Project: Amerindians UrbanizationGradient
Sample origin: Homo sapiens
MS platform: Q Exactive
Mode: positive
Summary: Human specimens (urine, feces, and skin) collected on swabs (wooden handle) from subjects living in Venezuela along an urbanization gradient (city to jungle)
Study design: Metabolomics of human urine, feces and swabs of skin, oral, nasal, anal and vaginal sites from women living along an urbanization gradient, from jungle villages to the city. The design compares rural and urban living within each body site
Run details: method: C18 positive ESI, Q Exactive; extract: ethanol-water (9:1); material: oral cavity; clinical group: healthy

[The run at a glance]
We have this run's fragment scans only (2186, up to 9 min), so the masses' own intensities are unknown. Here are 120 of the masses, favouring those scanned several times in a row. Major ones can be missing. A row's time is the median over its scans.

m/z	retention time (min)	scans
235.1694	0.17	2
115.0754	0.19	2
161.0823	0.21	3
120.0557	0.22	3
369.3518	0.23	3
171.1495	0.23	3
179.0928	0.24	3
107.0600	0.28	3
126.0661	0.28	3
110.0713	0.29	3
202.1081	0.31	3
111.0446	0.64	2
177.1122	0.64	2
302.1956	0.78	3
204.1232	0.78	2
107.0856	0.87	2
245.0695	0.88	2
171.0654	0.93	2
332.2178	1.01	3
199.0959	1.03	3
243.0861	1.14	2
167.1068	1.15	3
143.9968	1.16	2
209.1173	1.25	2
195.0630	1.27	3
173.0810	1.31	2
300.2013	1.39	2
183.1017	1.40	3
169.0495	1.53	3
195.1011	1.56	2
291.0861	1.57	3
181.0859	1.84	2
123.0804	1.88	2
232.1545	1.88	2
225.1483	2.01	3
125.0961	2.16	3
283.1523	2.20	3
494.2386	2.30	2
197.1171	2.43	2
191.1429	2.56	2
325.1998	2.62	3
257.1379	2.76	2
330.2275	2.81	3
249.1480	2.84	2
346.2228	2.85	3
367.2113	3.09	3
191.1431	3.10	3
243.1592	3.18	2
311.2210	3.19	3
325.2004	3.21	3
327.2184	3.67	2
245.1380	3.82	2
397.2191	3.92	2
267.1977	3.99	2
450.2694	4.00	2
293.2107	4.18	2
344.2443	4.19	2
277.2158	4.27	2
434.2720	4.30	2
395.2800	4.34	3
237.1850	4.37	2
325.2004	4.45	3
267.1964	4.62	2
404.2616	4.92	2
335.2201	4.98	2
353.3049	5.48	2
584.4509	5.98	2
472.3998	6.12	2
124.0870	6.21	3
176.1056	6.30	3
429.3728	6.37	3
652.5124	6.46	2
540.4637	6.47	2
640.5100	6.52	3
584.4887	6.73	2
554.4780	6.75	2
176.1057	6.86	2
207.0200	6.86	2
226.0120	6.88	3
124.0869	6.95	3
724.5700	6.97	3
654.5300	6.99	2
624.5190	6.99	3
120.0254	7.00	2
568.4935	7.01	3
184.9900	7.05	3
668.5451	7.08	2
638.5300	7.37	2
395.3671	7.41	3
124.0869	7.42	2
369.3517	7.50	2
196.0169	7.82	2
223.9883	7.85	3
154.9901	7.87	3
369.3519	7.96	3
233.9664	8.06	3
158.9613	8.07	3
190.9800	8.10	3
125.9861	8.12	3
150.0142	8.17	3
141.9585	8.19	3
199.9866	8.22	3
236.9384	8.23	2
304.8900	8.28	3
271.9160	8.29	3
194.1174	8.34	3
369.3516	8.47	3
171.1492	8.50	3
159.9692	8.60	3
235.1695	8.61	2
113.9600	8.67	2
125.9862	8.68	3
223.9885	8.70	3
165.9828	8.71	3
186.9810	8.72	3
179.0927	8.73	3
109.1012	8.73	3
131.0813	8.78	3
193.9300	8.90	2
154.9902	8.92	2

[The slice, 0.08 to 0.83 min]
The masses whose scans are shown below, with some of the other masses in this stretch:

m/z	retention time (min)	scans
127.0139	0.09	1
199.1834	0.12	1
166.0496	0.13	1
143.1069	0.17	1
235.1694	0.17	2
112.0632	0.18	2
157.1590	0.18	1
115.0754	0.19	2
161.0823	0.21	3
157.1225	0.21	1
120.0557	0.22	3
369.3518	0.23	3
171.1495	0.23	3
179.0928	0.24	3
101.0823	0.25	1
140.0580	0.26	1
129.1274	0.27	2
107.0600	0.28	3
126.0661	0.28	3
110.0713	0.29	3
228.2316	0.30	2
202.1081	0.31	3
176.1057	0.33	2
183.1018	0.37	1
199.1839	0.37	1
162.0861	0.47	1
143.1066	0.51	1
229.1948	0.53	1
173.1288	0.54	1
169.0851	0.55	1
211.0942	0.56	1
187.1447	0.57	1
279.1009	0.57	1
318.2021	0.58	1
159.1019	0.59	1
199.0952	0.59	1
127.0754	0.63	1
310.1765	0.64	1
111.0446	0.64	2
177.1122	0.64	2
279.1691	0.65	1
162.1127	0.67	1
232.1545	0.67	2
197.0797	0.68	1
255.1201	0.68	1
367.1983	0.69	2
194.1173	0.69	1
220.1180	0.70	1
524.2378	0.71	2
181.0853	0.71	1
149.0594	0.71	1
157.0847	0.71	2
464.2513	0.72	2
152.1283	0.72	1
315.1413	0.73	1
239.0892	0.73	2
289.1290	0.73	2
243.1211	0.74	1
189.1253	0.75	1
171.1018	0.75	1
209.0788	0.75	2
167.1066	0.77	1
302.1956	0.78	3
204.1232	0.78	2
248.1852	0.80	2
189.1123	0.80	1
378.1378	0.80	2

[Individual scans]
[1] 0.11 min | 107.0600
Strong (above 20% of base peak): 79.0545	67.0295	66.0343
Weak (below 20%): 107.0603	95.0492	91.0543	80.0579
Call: Composition C6H7N2+; not identified further.

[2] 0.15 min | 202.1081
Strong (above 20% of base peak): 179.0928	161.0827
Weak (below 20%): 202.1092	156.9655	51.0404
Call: Ion formula probably C10H12N5+.
Assigned peaks:
  202.1092 precursor
  161.0827 C8H9N4+ loss of C2H3N

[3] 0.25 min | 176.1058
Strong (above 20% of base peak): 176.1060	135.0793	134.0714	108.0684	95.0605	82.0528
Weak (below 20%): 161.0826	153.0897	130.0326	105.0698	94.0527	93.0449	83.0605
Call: Ion formula probably C11H14NO+. This spectrum alone may not be enough to confirm it.

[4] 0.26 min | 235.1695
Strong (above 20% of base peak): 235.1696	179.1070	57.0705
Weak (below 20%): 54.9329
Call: [M+H]+ of C15H22O2; a weak lead is 3,5-Ditert-butyl-4-hydroxybenzaldehyde, CC(C)(C)c1cc(C=O)cc(C(C)(C)C)c1O or something close to it.
Candidates for C15H22O2 [M+H]+, with the chance of each:
  48% 3,5-Ditert-butyl-4-hydroxybenzaldehyde, CC(C)(C)c1cc(C=O)cc(C(C)(C)C)c1O
  15% 3,5-Di-tert-butylsalicylaldehyde, CC(C)(C)c1cc(C=O)c(O)c(C(C)(C)C)c1
  37% none of these
Assigned peaks:
  235.1696 precursor
  179.1070 C11H15O2+ loss of C4H8
  57.0705 C4H9+ loss of C11H14O2

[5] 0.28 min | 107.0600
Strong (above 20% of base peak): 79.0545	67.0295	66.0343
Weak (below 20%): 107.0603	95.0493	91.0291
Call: Composition C6H7N2+; not identified further.
Assigned peaks:
  107.0603 precursor
  91.0291 C5H3N2+ loss of CH4
  67.0295 C3H3N2+ loss of C3H4
  66.0343 C4H4N+ loss of C2H3N

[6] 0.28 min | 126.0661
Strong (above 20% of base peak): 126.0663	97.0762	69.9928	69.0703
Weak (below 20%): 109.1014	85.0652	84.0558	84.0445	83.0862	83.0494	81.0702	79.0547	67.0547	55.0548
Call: Composition C5H8N3O+; not identified further. This scan alone may not settle the call.

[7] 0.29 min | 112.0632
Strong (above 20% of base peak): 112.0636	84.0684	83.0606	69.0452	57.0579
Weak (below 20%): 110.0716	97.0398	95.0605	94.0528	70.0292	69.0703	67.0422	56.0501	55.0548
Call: Precursor loses CO to 84.0684. By mass alone: 97.0398 C4H5N2O+, 95.0605 C5H7N2+, 83.0606 C4H7N2+, 70.0292 C3H4NO+, 69.0452 C3H5N2+, 56.0501 C3H6N+. No confident formula. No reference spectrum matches.

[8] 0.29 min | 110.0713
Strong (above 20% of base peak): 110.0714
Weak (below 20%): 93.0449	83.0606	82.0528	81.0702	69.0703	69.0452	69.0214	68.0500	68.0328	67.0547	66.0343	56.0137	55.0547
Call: Ion C5H8N3+, likely [M+H]+ of C5H7N3; structure open.

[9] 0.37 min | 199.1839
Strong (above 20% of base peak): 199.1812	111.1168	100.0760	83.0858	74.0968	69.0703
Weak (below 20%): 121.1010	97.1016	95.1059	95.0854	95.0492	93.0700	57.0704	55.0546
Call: No confident formula. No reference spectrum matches.

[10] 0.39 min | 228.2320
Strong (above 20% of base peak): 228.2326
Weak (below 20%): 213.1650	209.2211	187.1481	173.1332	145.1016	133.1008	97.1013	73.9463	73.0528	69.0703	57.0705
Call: [M+H]+ of C14H29NO; a weak lead is Tetradecanamide, CCCCCCCCCCCCCC(N)=O or something close to it.
Assigned peaks:
  228.2326 precursor
  97.1013 C7H13+ loss of C7H17NO
  69.0703 C5H9+ loss of C9H21NO
  57.0705 C4H9+ loss of C10H21NO

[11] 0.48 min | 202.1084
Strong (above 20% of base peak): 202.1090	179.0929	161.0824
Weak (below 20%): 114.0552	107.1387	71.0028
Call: Ion formula probably C10H12N5+.

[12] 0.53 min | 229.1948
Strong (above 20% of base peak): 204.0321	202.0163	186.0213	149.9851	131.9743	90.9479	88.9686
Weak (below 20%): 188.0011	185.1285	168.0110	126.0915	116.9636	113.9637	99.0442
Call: Composition C17H25+; not identified further. This scan alone may not settle the call. Much of the strong signal is not assigned to this ion.

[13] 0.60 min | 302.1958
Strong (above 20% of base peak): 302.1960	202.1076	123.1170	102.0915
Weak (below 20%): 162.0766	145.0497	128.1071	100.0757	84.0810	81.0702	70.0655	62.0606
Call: [M+H]+ of C15H27NO5; a weak lead is CC1(C)CC(OC(=O)CCC(=O)O)CC(C)(C)N1CCO or something close to it.
Assigned peaks:
  302.1960 precursor
  202.1076 C9H16NO4+ loss of C6H12O
  162.0766 C6H12NO4+ loss of C9H16O
  145.0497 C6H9O4+ loss of C9H19NO
  123.1170 C9H15+ loss of C6H13NO5
  102.0915 C5H12NO+
  100.0757 C5H10NO+
  81.0702 C6H9+
  70.0655 C4H8N+
  62.0606 C2H8NO+

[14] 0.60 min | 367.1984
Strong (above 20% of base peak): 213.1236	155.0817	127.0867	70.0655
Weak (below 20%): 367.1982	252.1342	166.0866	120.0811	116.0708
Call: [M+H]+ of C17H26N4O5; a weak lead is NCC(=O)N1CCCC1C(=O)N1CCCC1C(=O)N1CCCC1C(=O)O or something close to it. Class: Polypeptides.
Assigned peaks:
  367.1982 precursor
  252.1342 C12H18N3O3+ loss of C5H9NO2
  213.1236 C10H17N2O3+ loss of C7H10N2O2
  155.0817 C7H11N2O2+
  127.0867 C6H11N2O+
  116.0708 C5H10NO2+
  70.0655 C4H8N+

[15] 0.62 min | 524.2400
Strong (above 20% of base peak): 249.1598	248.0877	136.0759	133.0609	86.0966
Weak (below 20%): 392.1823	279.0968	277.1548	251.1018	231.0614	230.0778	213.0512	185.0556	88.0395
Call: By mass alone: 88.0395 C3H6NO2+, 86.0966 C5H12N+. No confident formula. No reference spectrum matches.

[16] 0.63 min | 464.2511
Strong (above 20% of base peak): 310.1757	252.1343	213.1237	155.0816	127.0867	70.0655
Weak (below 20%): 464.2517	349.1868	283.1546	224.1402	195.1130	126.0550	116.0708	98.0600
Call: [M+H]+ of C22H33N5O6; probably NCC(=O)N1CCCC1C(=O)N1CCCC1C(=O)N1CCCC1C(=O)N1CCCC1C(=O)O or a near isomer. Class: Polypeptides.
Assigned peaks:
  464.2517 precursor
  349.1868 C17H25N4O4+ loss of C5H9NO2
  310.1757 C15H24N3O4+ loss of C7H10N2O2
  252.1343 C12H18N3O3+
  224.1402 C11H18N3O2+
  213.1237 C10H17N2O3+
  195.1130 C10H15N2O2+
  155.0816 C7H11N2O2+
  127.0867 C6H11N2O+
  126.0550 C6H8NO2+
  116.0708 C5H10NO2+
  98.0600 C5H8NO+
  70.0655 C4H8N+

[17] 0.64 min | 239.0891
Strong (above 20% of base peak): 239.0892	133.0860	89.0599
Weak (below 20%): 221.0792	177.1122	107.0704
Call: Ion C10H16NaO5+, likely [M+Na]+ of C10H16O5; structure open. This scan alone may not settle the call.
Assigned peaks:
  239.0892 precursor
  221.0792 C10H14NaO4+ loss of H2O
  89.0599 C4H9O2+ loss of C6H7NaO3

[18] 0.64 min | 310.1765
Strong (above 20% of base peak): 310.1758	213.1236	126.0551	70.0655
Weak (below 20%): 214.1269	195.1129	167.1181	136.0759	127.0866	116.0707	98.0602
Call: [M+H]+ of C15H23N3O4; probably Pro-Pro-Pro, O=C(O)C1CCCN1C(=O)C1CCCN1C(=O)C1CCCN1 or a near isomer. Class: Polypeptides.
Assigned peaks:
  310.1758 precursor
  213.1236 C10H17N2O3+ loss of C5H7NO
  195.1129 C10H15N2O2+ loss of C5H9NO2
  167.1181 C9H15N2O+ loss of C6H9NO3
  126.0551 C6H8NO2+ loss of C9H16N2O2
  116.0707 C5H10NO2+ loss of C10H14N2O2
  98.0602 C5H8NO+
  70.0655 C4H8N+

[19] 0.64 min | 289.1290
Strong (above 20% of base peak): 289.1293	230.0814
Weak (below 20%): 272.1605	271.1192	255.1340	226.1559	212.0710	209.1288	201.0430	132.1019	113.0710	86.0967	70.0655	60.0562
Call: Ion formula probably C14H17N4O3+.
Assigned peaks:
  289.1293 precursor
  271.1192 C14H15N4O2+ loss of H2O
  230.0814 C13H12NO3+ loss of CH5N3
  212.0710 C13H10NO2+ loss of CH7N3O
  113.0710 C5H9N2O+ loss of C9H8N2O2
  86.0967 C5H12N+
  70.0655 C4H8N+

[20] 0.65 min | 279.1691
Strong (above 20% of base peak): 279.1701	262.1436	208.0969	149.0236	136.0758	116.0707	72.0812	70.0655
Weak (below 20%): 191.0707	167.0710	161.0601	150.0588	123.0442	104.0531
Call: Ion formula probably C15H23N2O3+.
Assigned peaks:
  279.1701 precursor
  262.1436 C15H20NO3+ loss of NH3
  208.0969 C11H14NO3+ loss of C4H9N
  191.0707 C11H11O3+ loss of C4H12N2
  167.0710 C9H11O3+ loss of C6H12N2
  161.0601 C10H9O2+ loss of C5H14N2O
  149.0236 C8H5O3+ loss of C7H18N2
  136.0758 C8H10NO+ loss of C7H13NO2
  123.0442 C7H7O2+ loss of C8H16N2O
  116.0707 C5H10NO2+ loss of C10H13NO
  72.0812 C4H10N+
  70.0655 C4H8N+

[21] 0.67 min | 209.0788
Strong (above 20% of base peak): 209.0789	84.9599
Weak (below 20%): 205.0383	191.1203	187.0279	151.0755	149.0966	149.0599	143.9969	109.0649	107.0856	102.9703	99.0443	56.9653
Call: By mass alone: 107.0856 C8H11+, 99.0443 C5H7O2+. No confident formula. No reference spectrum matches.

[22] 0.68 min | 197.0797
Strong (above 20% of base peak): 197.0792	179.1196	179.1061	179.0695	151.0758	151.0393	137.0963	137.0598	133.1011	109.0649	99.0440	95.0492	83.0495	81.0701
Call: Precursor loses H2O to 179.0695, C2H4O2 to 137.0598. By mass alone: 137.0963 C9H13O+, 83.0495 C5H7O+, 81.0701 C6H9+. No confident formula. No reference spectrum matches.

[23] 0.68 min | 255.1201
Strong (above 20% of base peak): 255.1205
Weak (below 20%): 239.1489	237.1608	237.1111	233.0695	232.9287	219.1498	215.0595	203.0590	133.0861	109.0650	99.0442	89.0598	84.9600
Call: Ion C11H20NaO5+, likely [M+Na]+ of C11H20O5; structure open.

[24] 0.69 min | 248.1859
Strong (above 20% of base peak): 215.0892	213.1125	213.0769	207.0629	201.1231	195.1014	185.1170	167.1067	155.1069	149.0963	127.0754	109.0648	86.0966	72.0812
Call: Ion formula probably C12H26NO4+. This scan alone may not settle the call.
Assigned peaks:
  185.1170 C10H17O3+
  167.1067 C10H15O2+
  155.1069 C9H15O2+
  149.0963 C10H13O+
  127.0754 C7H11O2+
  109.0648 C7H9O+
  86.0966 C5H12N+ loss of C7H14O4
  72.0812 C4H10N+ loss of C8H16O4

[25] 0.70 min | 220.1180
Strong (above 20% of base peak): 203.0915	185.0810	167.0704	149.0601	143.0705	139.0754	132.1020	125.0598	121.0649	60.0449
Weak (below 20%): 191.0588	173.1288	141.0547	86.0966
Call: Composition C9H18NO5+; not identified further. This scan alone may not settle the call.
Assigned peaks:
  203.0915 C9H15O5+ loss of NH3
  185.0810 C9H13O4+ loss of H2O + NH3
  167.0704 C9H11O3+ loss of 2 H2O + NH3
  149.0601 C9H9O2+
  143.0705 C7H11O3+ loss of C2H7NO2
  141.0547 C7H9O3+
  139.0754 C8H11O2+
  132.1020 C6H14NO2+ loss of C3H4O3
  125.0598 C7H9O2+
  121.0649 C8H9O+
  86.0966 C5H12N+ loss of C4H6O5
  60.0449 C2H6NO+ loss of C7H12O4

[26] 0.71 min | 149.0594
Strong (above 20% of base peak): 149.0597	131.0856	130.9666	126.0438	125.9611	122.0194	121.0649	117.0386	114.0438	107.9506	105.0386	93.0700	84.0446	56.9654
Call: Ion formula probably C9H9O2+. Much of the strong signal is not assigned to this ion.

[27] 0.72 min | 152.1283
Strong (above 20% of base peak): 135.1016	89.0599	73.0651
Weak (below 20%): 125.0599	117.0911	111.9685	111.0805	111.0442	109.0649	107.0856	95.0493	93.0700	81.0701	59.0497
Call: [M+NH4]+ of C6H14O3; best candidate, uncertain: 2-(2-Ethoxyethoxy)ethanol, CCOCCOCCO. Class: Organooxygen compounds.
Candidates for C6H14O3 [M+NH4]+, with the chance of each:
  64% 2-(2-Ethoxyethoxy)ethanol, CCOCCOCCO
  36% none of these
Assigned peaks:
  135.1016 C6H15O3+ loss of NH3
  117.0911 C6H13O2+ loss of H2O + NH3
  89.0599 C4H9O2+
  81.0701 C6H9+
  73.0651 C4H9O+
  59.0497 C3H7O+

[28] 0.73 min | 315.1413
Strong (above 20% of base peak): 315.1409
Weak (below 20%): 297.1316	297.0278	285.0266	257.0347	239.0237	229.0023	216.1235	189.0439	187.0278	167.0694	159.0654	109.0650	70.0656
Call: Precursor loses H2O to 297.1316. By mass alone: 109.0650 C7H9O+, 70.0656 C4H8N+. Commonly read as 70.0656 (proline immonium), though other structures fit. No confident formula. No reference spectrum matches.

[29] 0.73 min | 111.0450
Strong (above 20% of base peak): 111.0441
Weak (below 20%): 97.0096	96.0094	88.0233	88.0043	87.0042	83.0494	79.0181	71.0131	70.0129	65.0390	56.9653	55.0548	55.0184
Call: Precursor loses CO to 83.0494, CH4O to 79.0181. By mass alone: 83.0494 C5H7O+, 79.0181 C5H3O+, 71.0131 C3H3O2+, 65.0390 C5H5+, 55.0548 C4H7+, 55.0184 C3H3O+. No confident formula. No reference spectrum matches.

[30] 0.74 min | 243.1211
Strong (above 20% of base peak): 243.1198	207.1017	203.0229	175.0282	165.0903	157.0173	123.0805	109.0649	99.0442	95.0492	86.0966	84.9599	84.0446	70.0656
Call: By mass alone: 99.0442 C5H7O2+, 86.0966 C5H12N+, 84.0446 C4H6NO+, 70.0656 C4H8N+. Commonly read as 86.0966 (leucine or isoleucine immonium), 84.0446 (glutamate or glutamine fragment), 70.0656 (proline immonium), though other structures fit. No confident formula. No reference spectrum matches.

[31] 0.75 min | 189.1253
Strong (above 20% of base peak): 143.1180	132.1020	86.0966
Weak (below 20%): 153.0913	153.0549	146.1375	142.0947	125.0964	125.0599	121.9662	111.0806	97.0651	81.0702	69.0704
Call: By mass alone: 97.0651 C6H9O+, 86.0966 C5H12N+, 81.0702 C6H9+, 69.0704 C5H9+. Commonly read as 86.0966 (leucine or isoleucine immonium), though other structures fit. No confident formula. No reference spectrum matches.

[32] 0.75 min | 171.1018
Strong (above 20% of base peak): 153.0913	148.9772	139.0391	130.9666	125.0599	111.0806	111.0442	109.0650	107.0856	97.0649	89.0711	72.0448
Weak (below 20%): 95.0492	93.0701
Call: Ion C9H15O3+, likely [M+H]+ of C9H14O3; structure open.
Assigned peaks:
  153.0913 C9H13O2+ loss of H2O
  125.0599 C7H9O2+ loss of C2H6O
  111.0806 C7H11O+ loss of C2H4O2
  111.0442 C6H7O2+ loss of C3H8O
  109.0650 C7H9O+ loss of C2H6O2
  107.0856 C8H11+ loss of CH2O2 + H2O
  97.0649 C6H9O+ loss of C3H6O2
  95.0492 C6H7O+ loss of C3H8O2
  93.0701 C7H9+ loss of C2H6O3

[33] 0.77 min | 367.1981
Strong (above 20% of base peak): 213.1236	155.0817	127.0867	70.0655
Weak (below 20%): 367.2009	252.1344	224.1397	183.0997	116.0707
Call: [M+H]+ of C17H26N4O5; a weak lead is NCC(=O)N1CCCC1C(=O)N1CCCC1C(=O)N1CCCC1C(=O)O or something close to it. Class: Polypeptides.
Assigned peaks:
  367.2009 precursor
  252.1344 C12H18N3O3+ loss of C5H9NO2
  213.1236 C10H17N2O3+ loss of C7H10N2O2
  155.0817 C7H11N2O2+
  127.0867 C6H11N2O+
  116.0707 C5H10NO2+
  70.0655 C4H8N+

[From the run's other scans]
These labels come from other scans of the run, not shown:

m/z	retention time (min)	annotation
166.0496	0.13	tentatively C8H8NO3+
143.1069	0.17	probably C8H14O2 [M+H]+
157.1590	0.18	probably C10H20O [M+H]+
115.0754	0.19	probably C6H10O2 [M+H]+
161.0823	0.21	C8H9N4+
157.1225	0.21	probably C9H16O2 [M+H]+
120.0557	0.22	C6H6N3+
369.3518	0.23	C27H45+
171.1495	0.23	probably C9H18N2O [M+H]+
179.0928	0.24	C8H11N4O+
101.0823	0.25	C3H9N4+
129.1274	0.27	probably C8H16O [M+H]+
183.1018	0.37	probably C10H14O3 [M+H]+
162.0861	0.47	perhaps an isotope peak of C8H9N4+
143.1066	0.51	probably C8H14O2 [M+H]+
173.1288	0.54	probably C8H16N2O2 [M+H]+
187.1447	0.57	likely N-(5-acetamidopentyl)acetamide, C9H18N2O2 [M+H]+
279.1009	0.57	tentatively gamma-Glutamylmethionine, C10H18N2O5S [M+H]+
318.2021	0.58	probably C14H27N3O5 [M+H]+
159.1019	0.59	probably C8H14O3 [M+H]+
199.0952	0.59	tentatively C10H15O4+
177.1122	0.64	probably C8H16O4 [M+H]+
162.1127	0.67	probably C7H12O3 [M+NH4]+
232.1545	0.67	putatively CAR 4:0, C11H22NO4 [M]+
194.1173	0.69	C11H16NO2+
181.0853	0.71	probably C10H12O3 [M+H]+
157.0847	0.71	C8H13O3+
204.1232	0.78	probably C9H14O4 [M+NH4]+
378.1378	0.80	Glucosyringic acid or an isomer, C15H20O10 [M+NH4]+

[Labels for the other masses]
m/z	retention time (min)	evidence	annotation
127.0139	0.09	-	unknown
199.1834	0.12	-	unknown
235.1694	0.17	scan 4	tentatively 3,5-Ditert-butyl-4-hydroxybenzaldehyde or an isomer, C15H22O2 [M+H]+, usually a lab contaminant
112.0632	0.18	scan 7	unknown
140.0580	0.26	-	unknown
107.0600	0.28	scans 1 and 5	probably C6H7N2+
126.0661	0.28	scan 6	probably C5H8N3O+
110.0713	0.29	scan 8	probably C5H7N3 [M+H]+
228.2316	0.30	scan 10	tentatively Tetradecanamide or an isomer, C14H29NO [M+H]+, usually a lab contaminant
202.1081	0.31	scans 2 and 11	tentatively C10H12N5+
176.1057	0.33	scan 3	tentatively C11H14NO+
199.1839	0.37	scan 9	unknown
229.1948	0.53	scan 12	probably C17H25+ (the spectrum may be mixed)
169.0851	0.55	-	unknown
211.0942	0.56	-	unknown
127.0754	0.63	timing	probably [M+H-H2O]+ of the molecule that gives 162.1127 (C7H12O3)
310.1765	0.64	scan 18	likely Pro-Pro-Pro or an isomer, C15H23N3O4 [M+H]+
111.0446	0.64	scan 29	unknown
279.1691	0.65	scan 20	tentatively C15H23N2O3+
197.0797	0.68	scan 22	unknown
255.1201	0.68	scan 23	probably C11H20O5 [M+Na]+
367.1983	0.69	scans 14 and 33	tentatively NCC(=O)N1CCCC1C(=O)N1CCCC1C(=O)N1CCCC1C(=O)O or an isomer, C17H26N4O5 [M+H]+
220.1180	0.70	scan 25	probably C9H18NO5+
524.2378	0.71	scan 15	unknown
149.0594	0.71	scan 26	tentatively C9H9O2+ (the spectrum may be mixed)
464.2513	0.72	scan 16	likely NCC(=O)N1CCCC1C(=O)N1CCCC1C(=O)N1CCCC1C(=O)N1CCCC1C(=O)O or an isomer, C22H33N5O6 [M+H]+
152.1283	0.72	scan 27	tentatively 2-(2-Ethoxyethoxy)ethanol, C6H14O3 [M+NH4]+, usually a lab contaminant
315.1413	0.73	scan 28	unknown
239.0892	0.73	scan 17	probably C10H16O5 [M+Na]+
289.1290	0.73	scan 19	tentatively C14H17N4O3+
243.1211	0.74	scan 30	unknown
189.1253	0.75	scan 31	unknown
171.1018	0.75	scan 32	probably C9H14O3 [M+H]+
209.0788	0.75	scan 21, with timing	probably [M+Na]+ of the molecule that gives 204.1232 (C9H14O4)
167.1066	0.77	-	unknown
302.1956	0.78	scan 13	tentatively CC1(C)CC(OC(=O)CCC(=O)O)CC(C)(C)N1CCO or an isomer, C15H27NO5 [M+H]+, usually a lab contaminant
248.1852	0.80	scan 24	tentatively C12H26NO4+
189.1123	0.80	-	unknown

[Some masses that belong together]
- At 0.67 min, 2 masses probably come from one molecule, C7H12O3: 162.1127 [M+NH4]+ and 127.0754 [M+H-H2O]+.
- At 0.78 min, 2 masses probably come from one molecule, C9H14O4: 204.1232 [M+NH4]+ and 209.0788 [M+Na]+.